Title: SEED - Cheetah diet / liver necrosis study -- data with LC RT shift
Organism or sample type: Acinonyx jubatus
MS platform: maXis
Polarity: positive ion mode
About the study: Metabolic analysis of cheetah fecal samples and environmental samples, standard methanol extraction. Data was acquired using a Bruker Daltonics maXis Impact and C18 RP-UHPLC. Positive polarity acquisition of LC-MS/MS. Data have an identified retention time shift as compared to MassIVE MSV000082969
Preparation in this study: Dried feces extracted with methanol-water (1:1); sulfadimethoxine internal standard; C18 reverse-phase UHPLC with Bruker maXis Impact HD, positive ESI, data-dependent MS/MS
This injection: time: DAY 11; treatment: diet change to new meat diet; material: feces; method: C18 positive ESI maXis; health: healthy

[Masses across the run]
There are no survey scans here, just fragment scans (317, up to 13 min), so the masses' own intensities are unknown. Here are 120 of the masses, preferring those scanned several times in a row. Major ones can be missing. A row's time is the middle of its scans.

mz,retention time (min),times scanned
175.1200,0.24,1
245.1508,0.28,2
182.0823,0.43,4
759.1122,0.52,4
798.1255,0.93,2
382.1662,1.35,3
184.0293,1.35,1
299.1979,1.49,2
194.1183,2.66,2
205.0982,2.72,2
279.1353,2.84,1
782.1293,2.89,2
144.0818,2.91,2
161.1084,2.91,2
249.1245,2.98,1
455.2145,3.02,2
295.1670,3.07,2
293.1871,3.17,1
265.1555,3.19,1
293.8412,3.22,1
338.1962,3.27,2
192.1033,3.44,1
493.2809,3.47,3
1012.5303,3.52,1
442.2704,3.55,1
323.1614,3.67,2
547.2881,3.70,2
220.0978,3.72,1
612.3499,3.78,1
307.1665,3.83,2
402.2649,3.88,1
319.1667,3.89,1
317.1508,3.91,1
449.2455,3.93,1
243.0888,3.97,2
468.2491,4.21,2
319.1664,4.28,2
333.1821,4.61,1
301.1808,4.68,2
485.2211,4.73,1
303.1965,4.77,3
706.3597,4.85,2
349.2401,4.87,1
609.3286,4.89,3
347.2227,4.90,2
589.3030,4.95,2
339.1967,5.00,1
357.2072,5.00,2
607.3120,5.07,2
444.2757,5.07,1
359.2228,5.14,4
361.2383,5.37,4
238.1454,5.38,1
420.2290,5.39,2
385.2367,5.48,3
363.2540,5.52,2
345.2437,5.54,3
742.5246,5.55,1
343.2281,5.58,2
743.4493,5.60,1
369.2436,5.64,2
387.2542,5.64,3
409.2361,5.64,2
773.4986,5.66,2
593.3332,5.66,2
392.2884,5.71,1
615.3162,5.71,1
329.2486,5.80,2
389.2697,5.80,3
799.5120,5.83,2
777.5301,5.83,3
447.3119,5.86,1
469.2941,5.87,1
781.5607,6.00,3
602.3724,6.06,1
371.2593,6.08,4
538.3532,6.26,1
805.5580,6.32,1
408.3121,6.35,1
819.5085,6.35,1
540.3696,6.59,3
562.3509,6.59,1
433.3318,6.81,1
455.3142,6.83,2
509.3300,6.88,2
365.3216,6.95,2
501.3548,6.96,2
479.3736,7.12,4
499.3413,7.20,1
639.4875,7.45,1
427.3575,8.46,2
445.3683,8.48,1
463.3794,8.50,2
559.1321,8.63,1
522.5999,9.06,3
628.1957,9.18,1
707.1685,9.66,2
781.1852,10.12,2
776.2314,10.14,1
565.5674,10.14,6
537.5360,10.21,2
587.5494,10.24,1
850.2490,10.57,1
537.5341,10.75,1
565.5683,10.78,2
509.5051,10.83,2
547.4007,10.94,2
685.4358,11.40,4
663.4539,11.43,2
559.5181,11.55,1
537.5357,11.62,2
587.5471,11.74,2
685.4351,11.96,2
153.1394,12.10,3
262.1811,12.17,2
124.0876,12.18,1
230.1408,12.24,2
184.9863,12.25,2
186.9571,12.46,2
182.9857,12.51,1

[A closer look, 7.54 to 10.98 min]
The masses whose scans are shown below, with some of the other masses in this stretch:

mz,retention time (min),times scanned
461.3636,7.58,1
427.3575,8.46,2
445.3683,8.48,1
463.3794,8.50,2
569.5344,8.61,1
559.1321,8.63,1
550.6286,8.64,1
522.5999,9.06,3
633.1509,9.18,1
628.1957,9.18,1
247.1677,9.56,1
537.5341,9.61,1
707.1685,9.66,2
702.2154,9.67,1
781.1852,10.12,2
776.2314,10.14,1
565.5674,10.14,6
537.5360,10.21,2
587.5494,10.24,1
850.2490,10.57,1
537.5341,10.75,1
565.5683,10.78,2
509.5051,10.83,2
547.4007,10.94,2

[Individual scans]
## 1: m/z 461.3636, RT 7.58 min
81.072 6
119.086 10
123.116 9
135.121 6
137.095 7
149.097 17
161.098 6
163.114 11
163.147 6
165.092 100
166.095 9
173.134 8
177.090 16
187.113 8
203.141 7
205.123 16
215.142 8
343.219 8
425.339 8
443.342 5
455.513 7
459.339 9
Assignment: Likely formula C29H48O4 ([M+H]+, ion C29H49O4+). Likely class: Prenol lipids.
Chance of each structure for C29H48O4 [M+H]+:
- 13'-carboxy-alpha-tocopherol, Cc1c(C)c2c(c(C)c1O)CCC(C)(CCCC(C)CCCC(C)CCCC(C)C(=O)O)O2 (0.47)
- Cc1c(O)cc2c(c1C)OC(C)(CCCC(C)C(CCC(C)CCCC(C)C)C(=O)O)CC2 (0.05)
- other (0.48)
Peak assignments:
- 205.123 = C13H17O2+
- 187.113 = C13H15O+
- 173.134 = C13H17+
- 165.092 = C10H13O2+
- 163.114 = C11H15O+
- 161.098 = C11H13O+
- 149.097 = C10H13O+
- 119.086 = C9H11+

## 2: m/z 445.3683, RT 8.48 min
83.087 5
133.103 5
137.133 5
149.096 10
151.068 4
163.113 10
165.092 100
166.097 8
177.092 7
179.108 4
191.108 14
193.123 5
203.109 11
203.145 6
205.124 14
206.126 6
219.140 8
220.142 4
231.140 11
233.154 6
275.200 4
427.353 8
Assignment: Likely formula C29H48O3 ([M+H]+, ion C29H49O3+). Likely class: Prenol lipids.
Chance of each structure for C29H48O3 [M+H]+:
- Cc1c(C)c2c(c(C)c1O)CC(=O)C(C)(CCCC(C)CCCC(C)CCCC(C)C)O2 (0.09)
- Cc1c(C)c2c(c(C)c1O)CCC(C)(CCCC(C)CCCC(C)CCCC1(C)CO1)O2 (in silico) (0.07)
- Cc1c(C)c2c(c(C)c1O)CCC(C)(CCCC(C)CCCC(C)CCC1OC1(C)C)O2 (in silico) (0.03)
- other (0.81)
Peak assignments:
- 275.200 = C18H27O2+
- 233.154 = C15H21O2+
- 231.140 = C15H19O2+
- 219.140 = C14H19O2+
- 205.124 = C13H17O2+
- 203.145 = C14H19O+
- 203.109 = C13H15O2+
- 193.123 = C12H17O2+
- 191.108 = C12H15O2+
- 179.108 = C11H15O2+
- 177.092 = C11H13O2+
- 165.092 = C10H13O2+
- 163.113 = C11H15O+
- 149.096 = C10H13O+
- 137.133 = C10H17+
- 133.103 = C10H13+
- 83.087 = C6H11+

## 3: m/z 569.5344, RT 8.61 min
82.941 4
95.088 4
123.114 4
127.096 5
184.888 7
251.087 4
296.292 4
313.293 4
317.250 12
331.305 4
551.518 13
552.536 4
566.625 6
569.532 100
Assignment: Best ion formula, uncertain: C39H69O2+. A better scan would help confirm this.

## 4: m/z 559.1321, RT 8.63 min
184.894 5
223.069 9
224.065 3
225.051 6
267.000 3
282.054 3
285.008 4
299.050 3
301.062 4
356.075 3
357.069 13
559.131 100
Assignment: Reads as siloxane background ion. A better scan would help confirm this.

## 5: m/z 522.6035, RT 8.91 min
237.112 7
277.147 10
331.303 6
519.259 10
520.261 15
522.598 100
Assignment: Best ion formula, uncertain: C36H76N+. A better scan would help confirm this.

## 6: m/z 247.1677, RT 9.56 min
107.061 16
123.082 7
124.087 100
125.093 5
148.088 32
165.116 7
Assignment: Best ion formula, uncertain: C12H19N6+.
Peak assignments:
- 165.116 = C8H13N4+
- 148.088 = C8H10N3+
- 124.087 = C6H10N3+
- 107.061 = C6H7N2+

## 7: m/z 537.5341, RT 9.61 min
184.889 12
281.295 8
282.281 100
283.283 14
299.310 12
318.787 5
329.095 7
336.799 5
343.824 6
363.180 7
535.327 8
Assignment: [M+H]+ of C34H68N2O2; a weak lead is N-[2-(hexadecanoylamino)ethyl]hexadecanamide, CCCCCCCCCCCCCCCC(=O)NCCNC(=O)CCCCCCCCCCCCCCC or something close to it. Likely class: Fatty Acyls. A better scan would help confirm this.
Peak assignments:
- 299.310 = C18H39N2O+
- 282.281 = C18H36NO+
- 281.295 = C18H37N2+

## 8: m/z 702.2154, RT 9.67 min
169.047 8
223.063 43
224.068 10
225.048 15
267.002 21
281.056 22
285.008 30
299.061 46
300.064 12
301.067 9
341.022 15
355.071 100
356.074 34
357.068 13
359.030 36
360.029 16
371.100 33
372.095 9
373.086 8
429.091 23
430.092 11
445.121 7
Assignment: Reads as siloxane background ion.

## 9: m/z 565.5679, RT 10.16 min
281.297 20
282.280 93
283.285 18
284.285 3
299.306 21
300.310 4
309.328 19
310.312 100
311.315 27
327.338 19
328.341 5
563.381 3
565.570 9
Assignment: Likely N-[2-(hexadecanoylamino)ethyl]octadecanamide, CCCCCCCCCCCCCCCCCC(=O)NCCNC(=O)CCCCCCCCCCCCCCC or a close isomer (C36H72N2O2, [M+H]+). Likely class: Fatty Acyls.
Peak assignments:
- 565.570 = precursor
- 327.338 = C20H43N2O+
- 310.312 = C20H40NO+
- 309.328 = C20H41N2+
- 299.306 = C18H39N2O+
- 282.280 = C18H36NO+
- 281.297 = C18H37N2+

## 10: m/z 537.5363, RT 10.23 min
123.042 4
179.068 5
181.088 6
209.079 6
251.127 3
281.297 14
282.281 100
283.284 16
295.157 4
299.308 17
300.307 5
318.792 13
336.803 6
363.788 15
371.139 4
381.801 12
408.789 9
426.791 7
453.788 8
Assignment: [M+H]+ of C34H68N2O2; a weak lead is N-[2-(hexadecanoylamino)ethyl]hexadecanamide, CCCCCCCCCCCCCCCC(=O)NCCNC(=O)CCCCCCCCCCCCCCC or something close to it. Likely class: Fatty Acyls.
Peak assignments:
- 299.308 = C18H39N2O+
- 282.281 = C18H36NO+
- 281.297 = C18H37N2+

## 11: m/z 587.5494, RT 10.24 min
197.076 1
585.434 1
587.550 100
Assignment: Composition C36H72N2NaO2+; not identified further. Another ion of the same compound would help confirm this.

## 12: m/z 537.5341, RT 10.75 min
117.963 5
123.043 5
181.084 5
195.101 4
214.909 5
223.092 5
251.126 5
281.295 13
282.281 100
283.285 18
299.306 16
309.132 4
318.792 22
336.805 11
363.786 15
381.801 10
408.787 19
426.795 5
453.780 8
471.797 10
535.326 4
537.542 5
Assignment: [M+H]+ of C34H68N2O2; a weak lead is N-[2-(hexadecanoylamino)ethyl]hexadecanamide, CCCCCCCCCCCCCCCC(=O)NCCNC(=O)CCCCCCCCCCCCCCC or something close to it. Likely class: Fatty Acyls.
Peak assignments:
- 537.542 = precursor
- 299.306 = C18H39N2O+
- 282.281 = C18H36NO+
- 281.295 = C18H37N2+

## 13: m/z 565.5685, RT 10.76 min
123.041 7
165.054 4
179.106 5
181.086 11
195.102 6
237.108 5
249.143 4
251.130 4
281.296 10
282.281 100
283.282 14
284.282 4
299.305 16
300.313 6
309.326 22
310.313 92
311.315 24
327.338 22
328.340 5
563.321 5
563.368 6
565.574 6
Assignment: Likely N-[2-(hexadecanoylamino)ethyl]octadecanamide, CCCCCCCCCCCCCCCCCC(=O)NCCNC(=O)CCCCCCCCCCCCCCC or a close isomer (C36H72N2O2, [M+H]+).
Peak assignments:
- 565.574 = precursor
- 327.338 = C20H43N2O+
- 310.313 = C20H40NO+
- 309.326 = C20H41N2+
- 299.305 = C18H39N2O+
- 282.281 = C18H36NO+
- 281.296 = C18H37N2+
- 179.106 = C11H15O2+

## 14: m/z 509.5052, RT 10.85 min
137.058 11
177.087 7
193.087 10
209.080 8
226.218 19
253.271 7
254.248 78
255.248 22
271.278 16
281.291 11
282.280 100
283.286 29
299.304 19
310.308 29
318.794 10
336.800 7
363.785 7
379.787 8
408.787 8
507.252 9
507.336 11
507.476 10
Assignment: [M+H]+ of C32H64N2O2; a weak lead is N-[2-(tetradecanoylamino)ethyl]hexadecanamide, CCCCCCCCCCCCCCCC(=O)NCCNC(=O)CCCCCCCCCCCCC or something close to it. A better scan would help confirm this.
Peak assignments:
- 282.280 = C18H36NO+
- 271.278 = C16H35N2O+
- 254.248 = C16H32NO+
- 226.218 = C14H28NO+

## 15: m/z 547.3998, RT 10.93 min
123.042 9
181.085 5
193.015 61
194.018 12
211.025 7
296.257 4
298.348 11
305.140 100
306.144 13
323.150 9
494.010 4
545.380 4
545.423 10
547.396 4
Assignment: Likely formula C33H54O6 ([M+H]+, ion C33H55O6+). Likely class: Benzene and substituted derivatives.
Chance of each structure for C33H54O6 [M+H]+:
- Tris(2-ethylhexyl)trimellitate, CCCCC(CC)COC(=O)c1ccc(C(=O)OCC(CC)CCCC)c(C(=O)OCC(CC)CCCC)c1 (0.27)
- trioctyl benzene-1,2,4-tricarboxylate, CCCCCCCCOC(=O)c1ccc(C(=O)OCCCCCCCC)c(C(=O)OCCCCCCCC)c1 (0.19)
- tris(6-methylheptyl) benzene-1,2,4-tricarboxylate, CC(C)CCCCCOC(=O)c1ccc(C(=O)OCCCCCC(C)C)c(C(=O)OCCCCCC(C)C)c1 (0.05)
- trioctan-2-yl benzene-1,2,4-tricarboxylate, CCCCCCC(C)OC(=O)c1ccc(C(=O)OC(C)CCCCCC)c(C(=O)OC(C)CCCCCC)c1 (0.04)
- other (0.45)
Peak assignments:
- 323.150 = C17H23O6+
- 305.140 = C17H21O5+
- 211.025 = C9H7O6+
- 193.015 = C9H5O5+

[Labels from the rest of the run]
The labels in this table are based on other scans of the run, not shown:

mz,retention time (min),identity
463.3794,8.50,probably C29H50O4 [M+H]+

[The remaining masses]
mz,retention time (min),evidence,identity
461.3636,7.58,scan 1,probably C29H48O4 [M+H]+
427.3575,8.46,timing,probably [M+H-2H2O]+ of the molecule that gives 463.3794 (C29H50O4)
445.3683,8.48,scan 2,probably C29H48O3 [M+H]+
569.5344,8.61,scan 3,tentatively C39H69O2+
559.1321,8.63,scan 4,probably a siloxane background ion
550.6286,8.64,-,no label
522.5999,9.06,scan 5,tentatively C36H76N+
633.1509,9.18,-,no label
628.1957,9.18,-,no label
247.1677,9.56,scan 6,tentatively C12H19N6+
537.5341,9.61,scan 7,"tentatively N-[2-(hexadecanoylamino)ethyl]hexadecanamide or an isomer, C34H68N2O2 [M+H]+, usually a lab contaminant"
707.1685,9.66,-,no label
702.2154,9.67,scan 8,probably a siloxane background ion
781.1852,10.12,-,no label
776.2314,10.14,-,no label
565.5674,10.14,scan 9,"likely N-[2-(hexadecanoylamino)ethyl]octadecanamide or an isomer, C36H72N2O2 [M+H]+, usually a lab contaminant"
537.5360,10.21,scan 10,"tentatively N-[2-(hexadecanoylamino)ethyl]hexadecanamide or an isomer, C34H68N2O2 [M+H]+, usually a lab contaminant"
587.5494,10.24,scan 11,probably C36H72N2NaO2+
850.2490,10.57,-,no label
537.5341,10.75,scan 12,"tentatively N-[2-(hexadecanoylamino)ethyl]hexadecanamide or an isomer, C34H68N2O2 [M+H]+, usually a lab contaminant"
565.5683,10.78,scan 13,"likely N-[2-(hexadecanoylamino)ethyl]octadecanamide or an isomer, C36H72N2O2 [M+H]+, usually a lab contaminant"
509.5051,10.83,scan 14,"tentatively N-[2-(tetradecanoylamino)ethyl]hexadecanamide or an isomer, C32H64N2O2 [M+H]+, usually a lab contaminant"
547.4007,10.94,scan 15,probably C33H54O6 [M+H]+

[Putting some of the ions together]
- At 8.50 min, 2 masses probably come from one molecule, C29H50O4: 463.3794 [M+H]+ and 427.3575 [M+H-2H2O]+.